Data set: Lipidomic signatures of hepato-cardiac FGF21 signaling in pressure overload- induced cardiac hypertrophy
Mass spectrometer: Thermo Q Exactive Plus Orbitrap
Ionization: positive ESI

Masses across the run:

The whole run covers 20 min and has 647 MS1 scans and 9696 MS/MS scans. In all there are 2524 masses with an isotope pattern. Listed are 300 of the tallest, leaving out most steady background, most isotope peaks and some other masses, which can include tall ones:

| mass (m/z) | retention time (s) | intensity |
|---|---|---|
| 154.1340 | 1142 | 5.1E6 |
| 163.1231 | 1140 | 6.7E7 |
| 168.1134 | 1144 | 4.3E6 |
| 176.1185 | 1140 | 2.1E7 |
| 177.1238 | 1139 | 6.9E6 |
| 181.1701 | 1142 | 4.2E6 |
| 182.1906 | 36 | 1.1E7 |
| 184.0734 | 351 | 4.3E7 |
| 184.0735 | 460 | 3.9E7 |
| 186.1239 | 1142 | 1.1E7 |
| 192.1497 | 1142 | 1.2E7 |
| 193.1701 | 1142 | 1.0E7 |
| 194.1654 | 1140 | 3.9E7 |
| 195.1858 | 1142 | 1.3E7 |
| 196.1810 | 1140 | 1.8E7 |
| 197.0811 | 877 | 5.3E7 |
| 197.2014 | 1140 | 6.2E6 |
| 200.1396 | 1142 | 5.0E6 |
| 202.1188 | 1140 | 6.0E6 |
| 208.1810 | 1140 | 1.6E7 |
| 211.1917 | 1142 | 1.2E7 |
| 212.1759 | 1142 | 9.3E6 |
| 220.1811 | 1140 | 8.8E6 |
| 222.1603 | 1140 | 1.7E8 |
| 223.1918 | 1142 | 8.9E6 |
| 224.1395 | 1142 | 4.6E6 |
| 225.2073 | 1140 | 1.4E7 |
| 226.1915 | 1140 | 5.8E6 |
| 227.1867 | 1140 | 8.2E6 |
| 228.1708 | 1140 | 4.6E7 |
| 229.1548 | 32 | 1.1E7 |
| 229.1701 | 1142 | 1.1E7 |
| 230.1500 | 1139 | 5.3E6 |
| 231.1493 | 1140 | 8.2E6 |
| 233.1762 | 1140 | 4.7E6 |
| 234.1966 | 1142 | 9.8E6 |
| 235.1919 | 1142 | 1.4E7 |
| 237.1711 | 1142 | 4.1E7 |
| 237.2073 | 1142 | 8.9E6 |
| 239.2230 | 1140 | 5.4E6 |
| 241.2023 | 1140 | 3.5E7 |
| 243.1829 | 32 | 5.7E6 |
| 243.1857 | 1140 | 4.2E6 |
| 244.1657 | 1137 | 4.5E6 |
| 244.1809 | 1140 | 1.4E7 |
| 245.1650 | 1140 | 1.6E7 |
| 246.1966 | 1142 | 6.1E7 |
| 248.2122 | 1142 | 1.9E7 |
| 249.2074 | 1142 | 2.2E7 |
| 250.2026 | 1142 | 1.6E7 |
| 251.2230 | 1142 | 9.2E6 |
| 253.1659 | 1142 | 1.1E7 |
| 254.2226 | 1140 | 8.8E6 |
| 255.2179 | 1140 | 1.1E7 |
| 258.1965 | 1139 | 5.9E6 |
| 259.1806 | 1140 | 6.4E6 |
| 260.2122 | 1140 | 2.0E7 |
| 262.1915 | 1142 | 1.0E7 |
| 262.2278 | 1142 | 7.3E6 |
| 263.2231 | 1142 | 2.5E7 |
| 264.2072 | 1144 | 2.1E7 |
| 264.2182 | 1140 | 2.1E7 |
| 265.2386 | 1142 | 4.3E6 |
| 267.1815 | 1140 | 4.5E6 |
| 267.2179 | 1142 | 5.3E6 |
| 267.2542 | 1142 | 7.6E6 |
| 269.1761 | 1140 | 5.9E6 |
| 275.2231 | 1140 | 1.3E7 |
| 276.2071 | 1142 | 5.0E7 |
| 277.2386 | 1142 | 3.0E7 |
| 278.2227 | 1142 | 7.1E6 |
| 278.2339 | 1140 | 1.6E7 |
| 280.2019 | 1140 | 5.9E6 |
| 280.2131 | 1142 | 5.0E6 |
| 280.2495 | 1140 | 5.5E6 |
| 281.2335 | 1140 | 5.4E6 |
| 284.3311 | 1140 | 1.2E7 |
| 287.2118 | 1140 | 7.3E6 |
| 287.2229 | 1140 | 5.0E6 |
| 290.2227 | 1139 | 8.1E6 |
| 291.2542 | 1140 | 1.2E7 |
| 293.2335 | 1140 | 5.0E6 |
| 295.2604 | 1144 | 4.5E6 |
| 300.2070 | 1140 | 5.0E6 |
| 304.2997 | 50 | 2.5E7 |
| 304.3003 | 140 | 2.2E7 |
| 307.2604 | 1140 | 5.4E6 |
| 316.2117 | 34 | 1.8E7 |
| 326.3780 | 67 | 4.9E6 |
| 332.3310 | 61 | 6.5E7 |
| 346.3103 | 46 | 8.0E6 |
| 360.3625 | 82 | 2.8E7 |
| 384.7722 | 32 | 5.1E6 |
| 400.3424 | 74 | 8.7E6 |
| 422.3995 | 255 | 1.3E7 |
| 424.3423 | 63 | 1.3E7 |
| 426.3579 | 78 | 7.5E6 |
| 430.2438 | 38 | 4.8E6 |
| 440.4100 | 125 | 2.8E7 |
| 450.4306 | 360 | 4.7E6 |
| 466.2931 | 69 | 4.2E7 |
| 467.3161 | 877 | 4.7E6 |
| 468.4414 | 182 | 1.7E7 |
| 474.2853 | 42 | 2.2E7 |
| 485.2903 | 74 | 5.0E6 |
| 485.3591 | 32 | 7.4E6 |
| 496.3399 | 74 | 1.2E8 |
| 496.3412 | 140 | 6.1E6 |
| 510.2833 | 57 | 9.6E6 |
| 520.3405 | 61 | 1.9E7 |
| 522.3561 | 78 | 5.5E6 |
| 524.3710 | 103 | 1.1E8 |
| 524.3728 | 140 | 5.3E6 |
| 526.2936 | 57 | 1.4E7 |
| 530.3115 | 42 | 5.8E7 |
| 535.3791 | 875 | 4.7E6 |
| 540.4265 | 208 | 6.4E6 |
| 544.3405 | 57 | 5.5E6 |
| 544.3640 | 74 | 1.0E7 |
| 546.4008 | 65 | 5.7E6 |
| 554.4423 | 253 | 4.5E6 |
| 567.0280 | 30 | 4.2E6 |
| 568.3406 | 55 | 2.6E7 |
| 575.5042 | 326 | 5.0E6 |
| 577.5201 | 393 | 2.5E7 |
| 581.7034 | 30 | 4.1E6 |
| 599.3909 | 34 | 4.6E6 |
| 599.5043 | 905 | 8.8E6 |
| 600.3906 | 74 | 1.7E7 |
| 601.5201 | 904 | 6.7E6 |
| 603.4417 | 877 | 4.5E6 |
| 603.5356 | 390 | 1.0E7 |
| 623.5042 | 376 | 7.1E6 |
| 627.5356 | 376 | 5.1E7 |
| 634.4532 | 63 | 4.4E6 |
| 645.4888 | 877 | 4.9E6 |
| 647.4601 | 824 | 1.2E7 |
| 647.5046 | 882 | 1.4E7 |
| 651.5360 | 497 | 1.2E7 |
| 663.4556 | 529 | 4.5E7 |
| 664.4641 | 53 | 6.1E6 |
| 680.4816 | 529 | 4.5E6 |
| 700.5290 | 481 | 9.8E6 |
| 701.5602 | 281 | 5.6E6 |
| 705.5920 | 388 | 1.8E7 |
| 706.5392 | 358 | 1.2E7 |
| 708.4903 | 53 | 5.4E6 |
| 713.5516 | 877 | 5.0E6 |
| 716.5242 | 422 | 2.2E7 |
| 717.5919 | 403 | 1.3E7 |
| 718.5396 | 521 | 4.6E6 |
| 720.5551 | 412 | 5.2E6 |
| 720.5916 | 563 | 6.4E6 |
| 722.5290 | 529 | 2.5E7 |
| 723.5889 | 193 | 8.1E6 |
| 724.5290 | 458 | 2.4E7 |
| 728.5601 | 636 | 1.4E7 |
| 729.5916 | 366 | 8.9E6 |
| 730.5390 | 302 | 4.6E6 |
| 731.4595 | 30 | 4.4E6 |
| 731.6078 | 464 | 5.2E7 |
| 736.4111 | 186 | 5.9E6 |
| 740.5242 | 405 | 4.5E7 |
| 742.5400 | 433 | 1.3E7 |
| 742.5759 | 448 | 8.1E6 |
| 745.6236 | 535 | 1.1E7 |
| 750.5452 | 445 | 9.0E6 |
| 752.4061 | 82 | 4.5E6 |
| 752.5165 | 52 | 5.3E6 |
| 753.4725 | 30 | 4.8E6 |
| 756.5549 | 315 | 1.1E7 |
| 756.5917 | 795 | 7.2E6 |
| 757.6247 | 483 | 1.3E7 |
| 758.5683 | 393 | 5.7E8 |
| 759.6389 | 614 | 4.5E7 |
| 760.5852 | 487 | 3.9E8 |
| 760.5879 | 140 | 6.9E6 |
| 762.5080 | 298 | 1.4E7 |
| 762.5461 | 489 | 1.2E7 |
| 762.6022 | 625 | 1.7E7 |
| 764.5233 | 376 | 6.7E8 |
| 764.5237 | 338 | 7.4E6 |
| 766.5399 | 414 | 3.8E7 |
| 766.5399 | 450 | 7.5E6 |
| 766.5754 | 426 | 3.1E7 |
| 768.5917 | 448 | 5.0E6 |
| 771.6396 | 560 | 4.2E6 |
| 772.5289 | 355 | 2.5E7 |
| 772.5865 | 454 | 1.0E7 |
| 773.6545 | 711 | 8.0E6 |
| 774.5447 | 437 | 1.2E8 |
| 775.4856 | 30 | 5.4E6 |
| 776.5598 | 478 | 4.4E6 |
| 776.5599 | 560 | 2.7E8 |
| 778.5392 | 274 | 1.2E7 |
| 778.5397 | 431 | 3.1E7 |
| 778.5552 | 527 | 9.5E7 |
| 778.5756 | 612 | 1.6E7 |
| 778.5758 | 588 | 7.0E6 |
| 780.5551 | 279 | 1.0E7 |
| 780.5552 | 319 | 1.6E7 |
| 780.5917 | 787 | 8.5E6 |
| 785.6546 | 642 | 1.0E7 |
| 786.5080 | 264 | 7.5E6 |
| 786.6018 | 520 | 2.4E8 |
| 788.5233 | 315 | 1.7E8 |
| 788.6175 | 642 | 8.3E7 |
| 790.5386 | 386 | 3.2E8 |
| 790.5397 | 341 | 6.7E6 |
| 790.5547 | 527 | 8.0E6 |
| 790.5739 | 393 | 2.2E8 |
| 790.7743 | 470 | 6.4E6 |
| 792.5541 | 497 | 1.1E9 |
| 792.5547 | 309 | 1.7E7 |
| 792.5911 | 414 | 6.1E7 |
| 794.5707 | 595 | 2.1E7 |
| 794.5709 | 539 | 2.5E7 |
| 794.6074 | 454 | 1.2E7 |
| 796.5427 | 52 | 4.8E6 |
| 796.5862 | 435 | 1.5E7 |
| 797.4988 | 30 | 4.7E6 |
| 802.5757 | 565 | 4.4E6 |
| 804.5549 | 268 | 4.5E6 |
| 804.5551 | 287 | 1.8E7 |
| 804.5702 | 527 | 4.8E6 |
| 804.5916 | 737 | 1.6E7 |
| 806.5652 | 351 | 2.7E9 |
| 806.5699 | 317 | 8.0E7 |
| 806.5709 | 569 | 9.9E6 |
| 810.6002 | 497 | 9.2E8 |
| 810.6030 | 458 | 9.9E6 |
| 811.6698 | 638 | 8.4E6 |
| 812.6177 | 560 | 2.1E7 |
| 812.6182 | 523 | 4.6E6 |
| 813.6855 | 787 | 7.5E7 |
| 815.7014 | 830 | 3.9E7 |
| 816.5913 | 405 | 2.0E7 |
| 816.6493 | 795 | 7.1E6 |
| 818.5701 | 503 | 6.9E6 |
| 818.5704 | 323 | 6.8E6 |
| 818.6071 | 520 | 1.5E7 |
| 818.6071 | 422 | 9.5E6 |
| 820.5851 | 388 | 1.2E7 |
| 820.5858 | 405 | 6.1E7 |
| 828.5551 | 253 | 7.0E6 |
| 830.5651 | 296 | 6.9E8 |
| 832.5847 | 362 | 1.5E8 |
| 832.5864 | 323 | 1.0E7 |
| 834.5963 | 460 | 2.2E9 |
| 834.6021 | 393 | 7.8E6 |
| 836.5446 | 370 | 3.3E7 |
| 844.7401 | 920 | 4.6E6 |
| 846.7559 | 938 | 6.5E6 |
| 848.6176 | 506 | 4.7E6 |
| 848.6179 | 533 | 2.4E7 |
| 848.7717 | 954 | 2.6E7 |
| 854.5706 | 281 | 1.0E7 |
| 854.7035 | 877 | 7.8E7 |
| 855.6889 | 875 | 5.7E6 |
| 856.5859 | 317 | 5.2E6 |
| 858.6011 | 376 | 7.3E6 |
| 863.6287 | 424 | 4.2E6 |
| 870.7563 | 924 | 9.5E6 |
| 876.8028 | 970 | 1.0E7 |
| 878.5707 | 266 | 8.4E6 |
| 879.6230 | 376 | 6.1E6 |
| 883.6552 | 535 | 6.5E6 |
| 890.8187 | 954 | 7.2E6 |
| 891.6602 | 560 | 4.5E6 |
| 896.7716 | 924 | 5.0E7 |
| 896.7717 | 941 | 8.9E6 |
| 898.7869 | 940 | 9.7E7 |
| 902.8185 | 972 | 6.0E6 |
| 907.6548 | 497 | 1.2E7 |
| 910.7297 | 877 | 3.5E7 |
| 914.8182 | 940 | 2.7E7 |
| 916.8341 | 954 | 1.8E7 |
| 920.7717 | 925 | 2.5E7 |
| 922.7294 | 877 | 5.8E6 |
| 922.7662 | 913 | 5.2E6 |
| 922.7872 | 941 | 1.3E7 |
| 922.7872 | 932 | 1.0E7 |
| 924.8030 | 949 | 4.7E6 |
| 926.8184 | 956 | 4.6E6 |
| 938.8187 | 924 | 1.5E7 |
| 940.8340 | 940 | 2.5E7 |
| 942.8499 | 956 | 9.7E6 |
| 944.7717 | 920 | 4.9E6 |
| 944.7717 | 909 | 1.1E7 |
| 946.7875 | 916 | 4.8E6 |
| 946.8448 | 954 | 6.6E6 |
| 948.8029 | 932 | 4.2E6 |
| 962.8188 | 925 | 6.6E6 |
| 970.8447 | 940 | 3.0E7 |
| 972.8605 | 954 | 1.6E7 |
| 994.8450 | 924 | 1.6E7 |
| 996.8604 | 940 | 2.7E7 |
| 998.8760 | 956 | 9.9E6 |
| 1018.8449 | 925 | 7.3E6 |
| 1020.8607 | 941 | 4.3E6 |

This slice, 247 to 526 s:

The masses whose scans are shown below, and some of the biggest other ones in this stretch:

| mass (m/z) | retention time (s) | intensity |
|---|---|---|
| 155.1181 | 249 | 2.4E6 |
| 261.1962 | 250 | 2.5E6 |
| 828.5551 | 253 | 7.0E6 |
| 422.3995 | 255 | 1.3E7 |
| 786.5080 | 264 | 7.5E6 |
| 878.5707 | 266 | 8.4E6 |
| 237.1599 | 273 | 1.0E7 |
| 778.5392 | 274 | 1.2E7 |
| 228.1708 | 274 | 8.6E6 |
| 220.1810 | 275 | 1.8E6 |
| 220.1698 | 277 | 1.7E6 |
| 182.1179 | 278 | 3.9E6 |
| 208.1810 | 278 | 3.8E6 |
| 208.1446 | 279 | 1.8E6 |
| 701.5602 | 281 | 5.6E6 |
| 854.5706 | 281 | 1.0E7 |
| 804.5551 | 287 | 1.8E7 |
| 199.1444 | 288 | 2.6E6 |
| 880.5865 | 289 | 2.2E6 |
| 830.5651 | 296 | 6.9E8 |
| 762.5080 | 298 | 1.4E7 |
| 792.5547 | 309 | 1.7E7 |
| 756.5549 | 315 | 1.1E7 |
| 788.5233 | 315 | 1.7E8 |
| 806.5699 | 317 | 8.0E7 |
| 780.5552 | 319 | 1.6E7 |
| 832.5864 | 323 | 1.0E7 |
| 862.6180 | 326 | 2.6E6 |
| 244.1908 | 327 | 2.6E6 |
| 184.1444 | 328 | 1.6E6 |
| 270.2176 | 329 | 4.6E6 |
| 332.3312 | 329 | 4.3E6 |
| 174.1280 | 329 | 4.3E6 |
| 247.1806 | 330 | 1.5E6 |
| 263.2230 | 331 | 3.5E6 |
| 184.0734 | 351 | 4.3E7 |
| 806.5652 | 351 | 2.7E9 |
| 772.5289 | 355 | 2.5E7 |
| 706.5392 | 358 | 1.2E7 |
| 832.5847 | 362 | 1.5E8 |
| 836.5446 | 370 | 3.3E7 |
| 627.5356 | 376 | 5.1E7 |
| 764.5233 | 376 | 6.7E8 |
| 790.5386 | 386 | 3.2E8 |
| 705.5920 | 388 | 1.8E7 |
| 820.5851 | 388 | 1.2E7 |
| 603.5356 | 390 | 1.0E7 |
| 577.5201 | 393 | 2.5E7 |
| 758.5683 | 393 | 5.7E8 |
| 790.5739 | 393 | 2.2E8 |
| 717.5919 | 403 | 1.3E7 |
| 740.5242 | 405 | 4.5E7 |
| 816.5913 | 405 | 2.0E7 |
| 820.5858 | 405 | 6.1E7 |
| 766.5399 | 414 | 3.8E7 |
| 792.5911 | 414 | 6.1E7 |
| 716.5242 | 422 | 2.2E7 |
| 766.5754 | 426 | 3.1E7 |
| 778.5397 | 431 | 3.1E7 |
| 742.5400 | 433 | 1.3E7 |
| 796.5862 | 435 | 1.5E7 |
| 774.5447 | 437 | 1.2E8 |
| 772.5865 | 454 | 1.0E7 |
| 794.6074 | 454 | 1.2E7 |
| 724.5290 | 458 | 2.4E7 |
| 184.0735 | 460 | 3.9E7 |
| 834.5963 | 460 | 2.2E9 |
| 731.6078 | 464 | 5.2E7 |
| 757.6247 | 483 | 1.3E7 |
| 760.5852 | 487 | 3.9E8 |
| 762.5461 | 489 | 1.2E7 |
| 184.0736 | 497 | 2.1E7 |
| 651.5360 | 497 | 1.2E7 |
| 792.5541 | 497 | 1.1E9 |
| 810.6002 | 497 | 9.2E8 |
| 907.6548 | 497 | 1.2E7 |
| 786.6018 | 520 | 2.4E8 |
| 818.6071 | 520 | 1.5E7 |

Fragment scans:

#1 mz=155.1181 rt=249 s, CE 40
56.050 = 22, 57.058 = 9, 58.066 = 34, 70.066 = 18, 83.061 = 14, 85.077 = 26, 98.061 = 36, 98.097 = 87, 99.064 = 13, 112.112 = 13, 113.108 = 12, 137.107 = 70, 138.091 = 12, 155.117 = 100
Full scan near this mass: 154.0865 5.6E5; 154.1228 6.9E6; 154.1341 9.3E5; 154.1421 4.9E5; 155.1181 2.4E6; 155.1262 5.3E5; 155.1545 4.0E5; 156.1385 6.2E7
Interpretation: Composition C8H15N2O+; not identified further.
Annotated peaks:
- 56.050: C3H6N+ (loss of C5H9NO)
- 58.066: C3H8N+ (loss of C5H7NO)
- 70.066: C4H8N+ (loss of C4H7NO)
- 83.061: C4H7N2+ (loss of C4H8O)
- 85.077: C4H9N2+ (loss of C4H6O)
- 98.061: C5H8NO+ (loss of C3H7N)
- 98.097: C6H12N+ (loss of C2H3NO)
- 112.112: C7H14N+ (loss of HNCO)
- 113.108: C6H13N2+ (loss of C2H2O)
- 137.107: C8H13N2+ (loss of H2O)
- 155.117: precursor

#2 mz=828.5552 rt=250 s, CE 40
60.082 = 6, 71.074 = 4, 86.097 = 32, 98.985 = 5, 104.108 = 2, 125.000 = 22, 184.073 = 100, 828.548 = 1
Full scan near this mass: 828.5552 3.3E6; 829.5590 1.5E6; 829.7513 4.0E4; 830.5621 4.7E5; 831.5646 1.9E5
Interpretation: [M+H]+ of PC 40:9, C48H78NO8P (rule-based lipid annotation).
Annotated peaks:
- 60.082: C3H10N+
- 86.097: C5H12N+
- 98.985: H4O4P+
- 125.000: C2H6O4P+
- 184.073: C5H15NO4P+

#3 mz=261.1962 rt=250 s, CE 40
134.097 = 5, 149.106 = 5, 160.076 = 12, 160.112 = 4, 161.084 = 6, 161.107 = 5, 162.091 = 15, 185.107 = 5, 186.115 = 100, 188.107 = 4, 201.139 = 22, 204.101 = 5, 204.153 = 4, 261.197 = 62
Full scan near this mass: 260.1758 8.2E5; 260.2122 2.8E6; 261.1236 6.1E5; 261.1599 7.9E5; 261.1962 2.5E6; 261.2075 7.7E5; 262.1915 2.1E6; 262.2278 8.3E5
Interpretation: Composition C16H25N2O+; not identified further. This ion alone may not settle the call.
Annotated peaks:
- 160.076: C10H10NO+ (loss of C6H15N)
- 160.112: C11H14N+ (loss of C5H11NO)
- 162.091: C10H12NO+ (loss of C6H13N)
- 186.115: C12H14N2+•
- 261.197: precursor

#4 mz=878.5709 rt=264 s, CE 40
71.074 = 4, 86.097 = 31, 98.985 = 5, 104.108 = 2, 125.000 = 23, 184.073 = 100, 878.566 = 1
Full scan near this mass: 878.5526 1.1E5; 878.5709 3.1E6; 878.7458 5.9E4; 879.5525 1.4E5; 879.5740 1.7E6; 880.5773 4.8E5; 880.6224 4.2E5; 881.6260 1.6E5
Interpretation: Lipid: PC 44:12 (C52H80NO8P, [M+H]+). Sum composition; the individual chains are not resolved.
Annotated peaks:
- 86.097: C5H12N+
- 98.985: H4O4P+
- 125.000: C2H6O4P+
- 184.073: C5H15NO4P+
- 878.566: precursor

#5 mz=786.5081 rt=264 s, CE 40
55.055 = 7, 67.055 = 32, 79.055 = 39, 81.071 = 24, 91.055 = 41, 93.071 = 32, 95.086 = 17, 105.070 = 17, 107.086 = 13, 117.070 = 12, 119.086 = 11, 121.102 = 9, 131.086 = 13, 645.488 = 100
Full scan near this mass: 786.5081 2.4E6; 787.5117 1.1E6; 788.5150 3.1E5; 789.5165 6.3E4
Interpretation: phosphatidylethanolamine; PE 40:9; C45H72NO8P; [M+H]+. Sum composition; the individual chains are not resolved.
Annotated peaks:
- 55.055: C4H7+
- 67.055: C5H7+
- 79.055: C6H7+
- 81.071: C6H9+
- 91.055: C7H7+
- 93.071: C7H9+
- 95.086: C7H11+
- 105.070: C8H9+
- 107.086: C8H11+
- 117.070: C9H9+
- 119.086: C9H11+
- 121.102: C9H13+
- 131.086: C10H11+

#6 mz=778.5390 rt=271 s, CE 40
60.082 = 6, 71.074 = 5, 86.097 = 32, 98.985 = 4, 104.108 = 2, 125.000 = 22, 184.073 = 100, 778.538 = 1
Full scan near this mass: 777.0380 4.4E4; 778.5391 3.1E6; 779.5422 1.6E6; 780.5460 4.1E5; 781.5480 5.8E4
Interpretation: Level 3: PC 36:6 | C44H76NO8P | [M+H]+.
Annotated peaks:
- 60.082: C3H10N+
- 86.097: C5H12N+
- 98.985: H4O4P+
- 125.000: C2H6O4P+
- 184.073: C5H15NO4P+
- 778.538: precursor

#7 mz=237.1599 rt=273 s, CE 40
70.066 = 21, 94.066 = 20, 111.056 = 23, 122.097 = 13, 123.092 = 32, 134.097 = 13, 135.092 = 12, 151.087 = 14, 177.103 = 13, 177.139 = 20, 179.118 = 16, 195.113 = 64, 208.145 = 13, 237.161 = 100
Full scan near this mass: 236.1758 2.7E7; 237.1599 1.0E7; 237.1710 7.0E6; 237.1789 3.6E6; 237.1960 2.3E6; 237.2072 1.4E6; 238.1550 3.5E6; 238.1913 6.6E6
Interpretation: Composition C13H21N2O2+; not identified further. This ion alone may not settle the call.
Annotated peaks:
- 70.066: C4H8N+ (loss of C9H13NO2)
- 94.066: C6H8N+ (loss of C7H13NO2)
- 111.056: C5H7N2O+ (loss of C8H14O)
- 123.092: C7H11N2+ (loss of C6H10O2)
- 151.087: C8H11N2O+ (loss of C5H10O)
- 177.103: C10H13N2O+ (loss of C3H8O)
- 177.139: C11H17N2+ (loss of C2H4O2)
- 179.118: C10H15N2O+ (loss of C3H6O)
- 195.113: C10H15N2O2+ (loss of C3H6)
- 237.161: precursor

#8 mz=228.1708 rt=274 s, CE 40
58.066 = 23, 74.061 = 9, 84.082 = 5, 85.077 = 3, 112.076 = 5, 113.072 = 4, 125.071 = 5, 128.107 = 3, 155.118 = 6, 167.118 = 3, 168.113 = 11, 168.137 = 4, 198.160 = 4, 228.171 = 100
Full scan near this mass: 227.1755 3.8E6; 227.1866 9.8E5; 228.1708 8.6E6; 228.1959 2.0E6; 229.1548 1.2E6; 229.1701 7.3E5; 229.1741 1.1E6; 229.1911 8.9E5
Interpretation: Composition C11H22N3O2+; not identified further. This ion alone may not settle the call.
Annotated peaks:
- 58.066: C3H8N+ (loss of C8H14N2O2)
- 74.061: C3H8NO+ (loss of C8H14N2O)
- 84.082: C5H10N+ (loss of C6H12N2O2)
- 85.077: C4H9N2+ (loss of C7H13NO2)
- 112.076: C6H10NO+ (loss of C5H12N2O)
- 113.072: C5H9N2O+ (loss of C6H13NO)
- 125.071: C6H9N2O+ (loss of C5H13NO)
- 128.107: C7H14NO+ (loss of C4H8N2O)
- 155.118: C8H15N2O+ (loss of C3H7NO)
- 167.118: C9H15N2O+ (loss of C2H7NO)
- 228.171: precursor

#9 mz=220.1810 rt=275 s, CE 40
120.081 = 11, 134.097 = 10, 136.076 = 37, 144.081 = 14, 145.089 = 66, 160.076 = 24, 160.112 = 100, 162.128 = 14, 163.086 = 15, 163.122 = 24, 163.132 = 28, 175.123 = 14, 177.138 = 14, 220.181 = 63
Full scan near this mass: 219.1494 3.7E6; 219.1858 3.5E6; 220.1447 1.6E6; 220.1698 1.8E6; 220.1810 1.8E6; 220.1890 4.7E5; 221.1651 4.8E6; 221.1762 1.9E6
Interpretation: Composition C13H22N3+; not identified further. This ion alone may not settle the call.
Annotated peaks:
- 145.089: C10H11N+•
- 160.112: C11H14N+ (loss of C2H8N2)
- 162.128: C11H16N+ (loss of C2H6N2)
- 220.181: precursor

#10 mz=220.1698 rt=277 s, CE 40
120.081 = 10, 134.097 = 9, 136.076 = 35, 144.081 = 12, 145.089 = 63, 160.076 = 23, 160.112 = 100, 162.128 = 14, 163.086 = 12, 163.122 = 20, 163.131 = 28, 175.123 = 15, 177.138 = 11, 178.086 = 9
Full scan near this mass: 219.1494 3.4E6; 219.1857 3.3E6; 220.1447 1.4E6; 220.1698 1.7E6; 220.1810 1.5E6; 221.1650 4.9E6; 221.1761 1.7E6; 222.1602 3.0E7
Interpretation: C14H22NO+; most likely C14H21NO as [M+H]+. No structure assigned.
Annotated peaks:
- 136.076: C8H10NO+ (loss of C6H12)
- 145.089: C10H11N+•
- 160.112: C11H14N+ (loss of C3H8O)

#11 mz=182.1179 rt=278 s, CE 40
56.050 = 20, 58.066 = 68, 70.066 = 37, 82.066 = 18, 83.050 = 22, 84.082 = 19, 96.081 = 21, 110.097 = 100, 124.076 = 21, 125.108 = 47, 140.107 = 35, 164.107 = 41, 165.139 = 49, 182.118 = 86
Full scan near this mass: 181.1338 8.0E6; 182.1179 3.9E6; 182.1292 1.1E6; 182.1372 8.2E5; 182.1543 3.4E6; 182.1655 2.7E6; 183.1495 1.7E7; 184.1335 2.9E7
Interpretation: Composition C10H16NO2+; not identified further.
Annotated peaks:
- 56.050: C3H6N+ (loss of C7H10O2)
- 58.066: C3H8N+ (loss of C7H8O2)
- 70.066: C4H8N+ (loss of C6H8O2)
- 82.066: C5H8N+ (loss of C5H8O2)
- 83.050: C5H7O+ (loss of C5H9NO)
- 84.082: C5H10N+ (loss of C5H6O2)
- 96.081: C6H10N+ (loss of C4H6O2)
- 110.097: C7H12N+ (loss of C3H4O2)
- 124.076: C7H10NO+ (loss of C3H6O)
- 140.107: C8H14NO+ (loss of C2H2O)
- 164.107: C10H14NO+ (loss of H2O)
- 182.118: precursor

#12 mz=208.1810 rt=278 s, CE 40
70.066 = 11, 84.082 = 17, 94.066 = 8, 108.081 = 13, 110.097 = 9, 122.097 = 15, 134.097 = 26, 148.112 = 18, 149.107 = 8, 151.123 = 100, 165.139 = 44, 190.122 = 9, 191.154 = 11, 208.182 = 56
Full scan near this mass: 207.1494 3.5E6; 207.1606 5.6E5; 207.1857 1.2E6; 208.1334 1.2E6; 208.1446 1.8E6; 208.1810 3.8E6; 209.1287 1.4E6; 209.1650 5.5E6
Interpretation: Composition C12H22N3+; not identified further.
Annotated peaks:
- 70.066: C4H8N+ (loss of C8H14N2)
- 84.082: C5H10N+ (loss of C7H12N2)
- 94.066: C6H8N+ (loss of C6H14N2)
- 108.081: C7H10N+ (loss of C5H12N2)
- 110.097: C7H12N+ (loss of C5H10N2)
- 148.112: C10H14N+ (loss of C2H8N2)
- 151.123: C9H15N2+ (loss of C3H7N)
- 165.139: C10H17N2+ (loss of C2H5N)
- 191.154: C12H19N2+ (loss of NH3)
- 208.182: precursor

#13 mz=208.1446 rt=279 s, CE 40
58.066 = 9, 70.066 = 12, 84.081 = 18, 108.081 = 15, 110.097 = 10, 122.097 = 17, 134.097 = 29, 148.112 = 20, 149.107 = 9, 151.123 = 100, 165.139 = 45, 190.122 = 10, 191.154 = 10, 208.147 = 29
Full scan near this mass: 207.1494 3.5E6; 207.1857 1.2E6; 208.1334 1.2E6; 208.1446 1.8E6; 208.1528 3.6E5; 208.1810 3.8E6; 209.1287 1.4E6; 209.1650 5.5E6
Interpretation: Composition C11H18N3O+; not identified further. This ion alone may not settle the call.
Annotated peaks:
- 58.066: C3H8N+ (loss of C8H10N2O)
- 70.066: C4H8N+ (loss of C7H10N2O)
- 84.081: C5H10N+ (loss of C6H8N2O)
- 108.081: C7H10N+ (loss of C4H8N2O)
- 110.097: C7H12N+ (loss of C4H6N2O)
- 148.112: C10H14N+ (loss of CH4N2O)
- 151.123: C9H15N2+ (loss of C2H3NO)
- 165.139: C10H17N2+ (loss of HNCO)
- 208.147: precursor

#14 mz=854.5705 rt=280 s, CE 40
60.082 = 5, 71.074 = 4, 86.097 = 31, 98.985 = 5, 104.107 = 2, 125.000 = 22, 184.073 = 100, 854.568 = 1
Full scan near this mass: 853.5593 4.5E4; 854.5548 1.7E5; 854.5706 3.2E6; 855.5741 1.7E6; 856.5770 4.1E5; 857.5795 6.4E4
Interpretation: Lipid: PC 42:10 (C50H80NO8P, [M+H]+).
Annotated peaks:
- 60.082: C3H10N+
- 86.097: C5H12N+
- 98.985: H4O4P+
- 125.000: C2H6O4P+
- 184.073: C5H15NO4P+
- 854.568: precursor

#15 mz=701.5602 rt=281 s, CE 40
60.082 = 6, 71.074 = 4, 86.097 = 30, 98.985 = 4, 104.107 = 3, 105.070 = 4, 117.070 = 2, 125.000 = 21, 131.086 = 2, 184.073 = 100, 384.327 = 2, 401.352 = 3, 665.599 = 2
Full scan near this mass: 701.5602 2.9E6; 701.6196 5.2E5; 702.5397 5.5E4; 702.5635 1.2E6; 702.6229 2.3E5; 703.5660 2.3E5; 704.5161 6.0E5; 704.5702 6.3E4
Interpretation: Lipid: SM 34:2;O2 (C39H77N2O6P, [M+H]+).
Annotated peaks:
- 60.082: C3H10N+
- 86.097: C5H12N+
- 125.000: C2H6O4P+
- 184.073: C5H15NO4P+

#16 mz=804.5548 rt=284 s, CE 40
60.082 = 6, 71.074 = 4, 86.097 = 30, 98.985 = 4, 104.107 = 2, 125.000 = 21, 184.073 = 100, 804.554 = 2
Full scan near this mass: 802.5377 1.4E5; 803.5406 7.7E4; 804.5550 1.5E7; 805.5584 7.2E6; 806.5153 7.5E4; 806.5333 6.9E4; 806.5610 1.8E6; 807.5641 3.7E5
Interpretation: [M+H]+ of PC 38:7, C46H78NO8P (rule-based lipid annotation).
Annotated peaks:
- 60.082: C3H10N+
- 86.097: C5H12N+
- 125.000: C2H6O4P+
- 184.073: C5H15NO4P+
- 804.554: precursor

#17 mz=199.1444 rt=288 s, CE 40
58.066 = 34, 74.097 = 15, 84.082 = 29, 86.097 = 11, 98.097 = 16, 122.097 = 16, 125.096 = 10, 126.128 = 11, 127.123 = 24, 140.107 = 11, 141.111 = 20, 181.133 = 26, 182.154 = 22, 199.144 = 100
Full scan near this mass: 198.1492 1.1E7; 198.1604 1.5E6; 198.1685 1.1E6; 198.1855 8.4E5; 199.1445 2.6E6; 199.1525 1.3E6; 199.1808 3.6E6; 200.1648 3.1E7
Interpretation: Composition C10H19N2O2+; not identified further.
Annotated peaks:
- 58.066: C3H8N+ (loss of C7H11NO2)
- 74.097: C4H12N+ (loss of C6H7NO2)
- 84.082: C5H10N+ (loss of C5H9NO2)
- 86.097: C5H12N+ (loss of C5H7NO2)
- 98.097: C6H12N+ (loss of C4H7NO2)
- 125.096: C8H13O+ (loss of C2H6N2O)
- 126.128: C8H16N+ (loss of C2H3NO2)
- 127.123: C7H15N2+ (loss of C3H4O2)
- 140.107: C8H14NO+ (loss of C2H5NO)
- 199.144: precursor

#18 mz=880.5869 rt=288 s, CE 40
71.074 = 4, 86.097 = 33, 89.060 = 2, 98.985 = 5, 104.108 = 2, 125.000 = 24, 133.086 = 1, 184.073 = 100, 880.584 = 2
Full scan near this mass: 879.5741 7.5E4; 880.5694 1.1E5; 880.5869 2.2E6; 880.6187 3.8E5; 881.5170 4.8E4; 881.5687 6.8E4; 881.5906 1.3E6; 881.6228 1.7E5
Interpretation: Lipid: PC 44:11 (C52H82NO8P, [M+H]+).
Annotated peaks:
- 86.097: C5H12N+
- 98.985: H4O4P+
- 125.000: C2H6O4P+
- 184.073: C5H15NO4P+
- 880.584: precursor

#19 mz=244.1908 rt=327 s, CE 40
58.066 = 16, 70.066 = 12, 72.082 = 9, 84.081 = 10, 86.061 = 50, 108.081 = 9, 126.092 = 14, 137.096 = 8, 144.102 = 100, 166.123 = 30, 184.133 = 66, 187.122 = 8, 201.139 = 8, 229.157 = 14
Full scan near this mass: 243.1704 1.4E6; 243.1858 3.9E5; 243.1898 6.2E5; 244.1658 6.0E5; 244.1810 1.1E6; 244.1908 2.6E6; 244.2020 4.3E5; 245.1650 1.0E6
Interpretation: Low-mass fragments fit 86.061 C4H8NO+, 84.081 C5H10N+, 72.082 C4H10N+, 70.066 C4H8N+, 58.066 C3H8N+.

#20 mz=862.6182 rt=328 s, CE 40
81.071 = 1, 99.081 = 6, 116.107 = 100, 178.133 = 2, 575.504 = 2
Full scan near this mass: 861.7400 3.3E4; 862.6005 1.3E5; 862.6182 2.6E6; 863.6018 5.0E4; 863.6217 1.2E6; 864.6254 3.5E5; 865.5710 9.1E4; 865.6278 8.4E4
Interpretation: Low-mass fragments fit 116.107 C6H14NO+, 99.081 C6H11O+.

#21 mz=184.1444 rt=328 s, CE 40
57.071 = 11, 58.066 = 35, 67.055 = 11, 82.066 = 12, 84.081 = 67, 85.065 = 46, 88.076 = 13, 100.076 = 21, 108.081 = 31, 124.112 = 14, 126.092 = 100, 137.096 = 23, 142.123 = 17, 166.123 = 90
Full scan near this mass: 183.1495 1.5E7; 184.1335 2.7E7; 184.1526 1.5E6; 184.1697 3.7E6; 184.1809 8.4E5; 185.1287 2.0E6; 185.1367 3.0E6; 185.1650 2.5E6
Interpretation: Best ion formula, uncertain: C9H18N3O+. This ion alone may not settle the call. The spectrum may be mixed.
Annotated peaks:
- 57.071: C4H9+ (loss of C5H9N3O)
- 58.066: C3H8N+ (loss of C6H10N2O)
- 67.055: C5H7+ (loss of C4H11N3O)
- 82.066: C5H8N+ (loss of C4H10N2O)
- 84.081: C5H10N+ (loss of C4H8N2O)
- 85.065: C5H9O+ (loss of C4H9N3)
- 88.076: C4H10NO+ (loss of C5H8N2)
- 100.076: C5H10NO+ (loss of C4H8N2)
- 108.081: C7H10N+ (loss of C2H8N2O)
- 124.112: C8H14N+ (loss of CH4N2O)
- 126.092: C7H12NO+ (loss of C2H6N2)
- 142.123: C8H16NO+ (loss of CH2N2)

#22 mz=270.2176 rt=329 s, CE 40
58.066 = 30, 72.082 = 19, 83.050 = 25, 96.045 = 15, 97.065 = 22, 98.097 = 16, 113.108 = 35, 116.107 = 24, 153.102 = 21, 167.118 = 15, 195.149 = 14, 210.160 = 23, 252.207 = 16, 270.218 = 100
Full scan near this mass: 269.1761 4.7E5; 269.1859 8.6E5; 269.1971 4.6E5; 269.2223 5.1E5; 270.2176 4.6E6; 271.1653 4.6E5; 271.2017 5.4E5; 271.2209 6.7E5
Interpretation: Formula candidates: C14H28N3O2+ 0.76. Top candidate: [M+H]+ of C14H27N3O2. Assuming C14H28N3O2+: fragments: 167.118 C9H15N2O+, 153.102 C8H13N2O+, 116.107 C6H14NO+, 113.108 C6H13N2+, 98.097 C6H12N+, 97.065 C6H9O+, 96.045 C5H6NO+, 83.050 C5H7O+, 72.082 C4H10N+, 58.066 C3H8N+. Losses from the precursor: H2O to 252.207.

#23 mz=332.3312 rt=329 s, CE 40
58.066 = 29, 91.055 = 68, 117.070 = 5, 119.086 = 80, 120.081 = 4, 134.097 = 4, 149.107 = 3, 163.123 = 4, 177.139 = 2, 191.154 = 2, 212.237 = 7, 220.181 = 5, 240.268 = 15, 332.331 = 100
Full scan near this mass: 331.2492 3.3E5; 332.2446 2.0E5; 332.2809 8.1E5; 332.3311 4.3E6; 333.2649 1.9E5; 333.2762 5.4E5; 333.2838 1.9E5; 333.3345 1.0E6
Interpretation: Formula candidates: C23H42N+ 0.82. Assuming C23H42N+: fragments: 119.086 C9H11+, 117.070 C9H9+, 91.055 C7H7+, 58.066 C3H8N+.

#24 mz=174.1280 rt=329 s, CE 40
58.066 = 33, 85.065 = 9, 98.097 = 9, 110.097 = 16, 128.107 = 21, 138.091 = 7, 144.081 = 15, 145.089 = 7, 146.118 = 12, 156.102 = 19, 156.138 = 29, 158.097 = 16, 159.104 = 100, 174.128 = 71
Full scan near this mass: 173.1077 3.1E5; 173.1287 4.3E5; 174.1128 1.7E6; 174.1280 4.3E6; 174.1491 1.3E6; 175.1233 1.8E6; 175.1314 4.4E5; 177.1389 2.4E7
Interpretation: C12H16N+; most likely C12H15N as [M+H]+. No structure assigned.
Possible structures for C12H15N [M+H]+ (probability):
- 2,3,3,5-tetramethylindole, CC1=Nc2ccc(C)cc2C1(C)C 0.10
- something else 0.90
Annotated peaks:
- 58.066: C3H8N+ (loss of C9H8)
- 98.097: C6H12N+ (loss of C6H4)
- 110.097: C7H12N+ (loss of C5H4)
- 144.081: C10H10N+ (loss of C2H6)
- 158.097: C11H12N+ (loss of CH4)
- 159.104: C11H13N+•
- 174.128: precursor

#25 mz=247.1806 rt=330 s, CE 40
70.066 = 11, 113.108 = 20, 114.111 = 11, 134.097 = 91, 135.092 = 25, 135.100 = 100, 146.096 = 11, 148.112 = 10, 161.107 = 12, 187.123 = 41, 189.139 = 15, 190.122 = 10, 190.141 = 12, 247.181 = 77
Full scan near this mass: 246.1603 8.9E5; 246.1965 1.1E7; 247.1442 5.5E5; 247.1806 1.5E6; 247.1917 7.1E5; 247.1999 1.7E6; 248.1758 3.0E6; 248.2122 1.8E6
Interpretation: Best ion formula, uncertain: C15H23N2O+. This ion alone may not settle the call. The spectrum may be mixed.
Annotated peaks:
- 70.066: C4H8N+ (loss of C11H15NO)
- 113.108: C6H13N2+ (loss of C9H10O)
- 146.096: C10H12N+ (loss of C5H11NO)
- 148.112: C10H14N+ (loss of C5H9NO)
- 189.139: C12H17N2+ (loss of C3H6O)
- 247.181: precursor

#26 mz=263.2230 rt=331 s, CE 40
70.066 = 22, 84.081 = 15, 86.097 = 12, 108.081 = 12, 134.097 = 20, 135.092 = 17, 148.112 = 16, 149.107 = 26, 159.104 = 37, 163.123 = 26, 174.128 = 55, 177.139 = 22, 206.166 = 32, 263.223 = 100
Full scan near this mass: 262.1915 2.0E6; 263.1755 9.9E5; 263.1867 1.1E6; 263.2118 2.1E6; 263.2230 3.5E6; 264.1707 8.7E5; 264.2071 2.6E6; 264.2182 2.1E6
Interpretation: Low-mass fragments fit 174.128 C12H16N+, 149.107 C9H13N2+, 108.081 C7H10N+, 86.097 C5H12N+, 84.081 C5H10N+, 70.066 C4H8N+. Commonly read as 86.097 (leucine or isoleucine immonium), 84.081 (lysine or pipecolate immonium), 70.066 (proline immonium), though other structures fit. The spectrum may be mixed.

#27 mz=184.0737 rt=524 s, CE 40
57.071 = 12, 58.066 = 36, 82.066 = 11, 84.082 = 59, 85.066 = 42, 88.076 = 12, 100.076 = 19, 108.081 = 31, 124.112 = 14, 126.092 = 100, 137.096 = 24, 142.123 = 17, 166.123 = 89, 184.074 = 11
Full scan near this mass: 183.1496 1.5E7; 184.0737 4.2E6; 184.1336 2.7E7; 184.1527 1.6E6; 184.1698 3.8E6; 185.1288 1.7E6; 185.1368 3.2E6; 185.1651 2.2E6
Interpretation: Composition C5H15NO4P+; not identified further. A better scan would help confirm this. The spectrum may be mixed.

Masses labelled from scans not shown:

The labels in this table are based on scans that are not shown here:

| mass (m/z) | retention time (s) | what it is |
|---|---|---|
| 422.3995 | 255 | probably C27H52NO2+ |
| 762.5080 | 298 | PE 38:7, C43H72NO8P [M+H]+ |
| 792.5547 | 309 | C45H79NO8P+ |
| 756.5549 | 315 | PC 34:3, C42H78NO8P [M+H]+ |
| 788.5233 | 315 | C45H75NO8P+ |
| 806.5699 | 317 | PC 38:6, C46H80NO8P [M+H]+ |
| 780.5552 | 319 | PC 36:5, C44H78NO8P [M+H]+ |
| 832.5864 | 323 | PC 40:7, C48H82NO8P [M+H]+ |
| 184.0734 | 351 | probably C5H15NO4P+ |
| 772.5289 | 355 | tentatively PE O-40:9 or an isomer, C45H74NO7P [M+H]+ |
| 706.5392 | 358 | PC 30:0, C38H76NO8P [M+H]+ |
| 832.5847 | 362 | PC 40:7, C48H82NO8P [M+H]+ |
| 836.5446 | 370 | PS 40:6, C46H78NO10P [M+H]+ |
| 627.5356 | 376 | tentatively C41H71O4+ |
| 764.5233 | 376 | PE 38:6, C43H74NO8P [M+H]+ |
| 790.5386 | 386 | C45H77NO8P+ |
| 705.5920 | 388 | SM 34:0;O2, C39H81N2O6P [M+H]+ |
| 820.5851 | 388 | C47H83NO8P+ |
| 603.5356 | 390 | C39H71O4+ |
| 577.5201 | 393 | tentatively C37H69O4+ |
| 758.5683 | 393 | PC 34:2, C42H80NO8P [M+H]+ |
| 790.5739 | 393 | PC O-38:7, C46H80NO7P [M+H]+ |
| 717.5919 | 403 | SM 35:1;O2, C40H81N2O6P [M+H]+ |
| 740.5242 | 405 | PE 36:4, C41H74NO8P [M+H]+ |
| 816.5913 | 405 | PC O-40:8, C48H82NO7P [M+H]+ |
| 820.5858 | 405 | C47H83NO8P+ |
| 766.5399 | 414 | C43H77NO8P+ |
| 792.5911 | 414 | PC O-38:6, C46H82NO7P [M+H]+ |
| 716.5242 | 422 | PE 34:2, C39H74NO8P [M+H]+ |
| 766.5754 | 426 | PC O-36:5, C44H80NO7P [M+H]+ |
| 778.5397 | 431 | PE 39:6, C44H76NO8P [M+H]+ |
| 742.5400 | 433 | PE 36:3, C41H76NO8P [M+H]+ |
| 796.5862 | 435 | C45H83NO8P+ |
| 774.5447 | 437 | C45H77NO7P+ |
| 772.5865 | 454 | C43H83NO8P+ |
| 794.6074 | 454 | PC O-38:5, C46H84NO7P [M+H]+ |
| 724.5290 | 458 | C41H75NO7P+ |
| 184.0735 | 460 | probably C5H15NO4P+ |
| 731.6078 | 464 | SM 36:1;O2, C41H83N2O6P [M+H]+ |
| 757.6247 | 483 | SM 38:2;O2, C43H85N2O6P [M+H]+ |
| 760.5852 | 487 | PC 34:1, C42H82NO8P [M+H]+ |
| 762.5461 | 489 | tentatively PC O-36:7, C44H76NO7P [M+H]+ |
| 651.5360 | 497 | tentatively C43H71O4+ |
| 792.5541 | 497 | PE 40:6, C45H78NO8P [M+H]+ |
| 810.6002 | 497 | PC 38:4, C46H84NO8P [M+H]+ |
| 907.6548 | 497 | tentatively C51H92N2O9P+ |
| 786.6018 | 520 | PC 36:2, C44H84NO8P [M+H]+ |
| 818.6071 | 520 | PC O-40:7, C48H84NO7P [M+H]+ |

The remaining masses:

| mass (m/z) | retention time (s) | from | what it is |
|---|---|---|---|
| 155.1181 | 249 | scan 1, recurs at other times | C8H15N2O+ (perhaps background, or a peak's tail) |
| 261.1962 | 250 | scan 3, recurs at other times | probably C16H25N2O+ (perhaps background, or a peak's tail) |
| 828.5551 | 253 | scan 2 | PC 40:9, C48H78NO8P [M+H]+ |
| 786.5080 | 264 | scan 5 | PE 40:9, C45H72NO8P [M+H]+ |
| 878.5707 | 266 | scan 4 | PC 44:12, C52H80NO8P [M+H]+ |
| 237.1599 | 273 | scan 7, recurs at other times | probably C13H21N2O2+ (perhaps background, or a peak's tail) |
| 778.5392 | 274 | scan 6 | PC 36:6, C44H76NO8P [M+H]+ |
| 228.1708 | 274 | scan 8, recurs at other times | probably C11H22N3O2+ (perhaps background, or a peak's tail) |
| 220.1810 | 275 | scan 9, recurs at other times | probably C13H22N3+ (perhaps background, or a peak's tail) |
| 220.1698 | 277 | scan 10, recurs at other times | probably C14H21NO [M+H]+ (perhaps background, or a peak's tail) |
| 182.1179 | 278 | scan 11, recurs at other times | C10H16NO2+ (perhaps background, or a peak's tail) |
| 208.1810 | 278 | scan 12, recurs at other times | C12H22N3+ (perhaps background, or a peak's tail) |
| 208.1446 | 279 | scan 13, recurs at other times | probably C11H18N3O+ (perhaps background, or a peak's tail) |
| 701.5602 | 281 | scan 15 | SM 34:2;O2, C39H77N2O6P [M+H]+ |
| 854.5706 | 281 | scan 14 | PC 42:10, C50H80NO8P [M+H]+ |
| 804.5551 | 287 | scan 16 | PC 38:7, C46H78NO8P [M+H]+ |
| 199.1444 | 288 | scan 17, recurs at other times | C10H19N2O2+ (perhaps background, or a peak's tail) |
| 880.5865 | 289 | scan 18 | PC 44:11, C52H82NO8P [M+H]+ |
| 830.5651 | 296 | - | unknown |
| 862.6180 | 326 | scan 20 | unknown |
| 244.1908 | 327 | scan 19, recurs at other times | unknown (perhaps background, or a peak's tail) |
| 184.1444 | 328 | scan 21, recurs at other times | tentatively C9H18N3O+ (the spectrum may be mixed) (perhaps background, or a peak's tail) |
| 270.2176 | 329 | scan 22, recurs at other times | unknown (perhaps background, or a peak's tail) |
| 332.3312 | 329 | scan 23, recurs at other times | unknown (perhaps background, or a peak's tail) |
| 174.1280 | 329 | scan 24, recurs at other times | probably C12H15N [M+H]+ (perhaps background, or a peak's tail) |
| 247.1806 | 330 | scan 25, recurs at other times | tentatively C15H23N2O+ (the spectrum may be mixed) (perhaps background, or a peak's tail) |
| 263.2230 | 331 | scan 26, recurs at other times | unknown (perhaps background, or a peak's tail) |
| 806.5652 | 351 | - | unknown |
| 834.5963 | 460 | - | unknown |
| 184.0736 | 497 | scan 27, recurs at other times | probably C5H15NO4P+ (the spectrum may be mixed) (perhaps background, or a peak's tail) |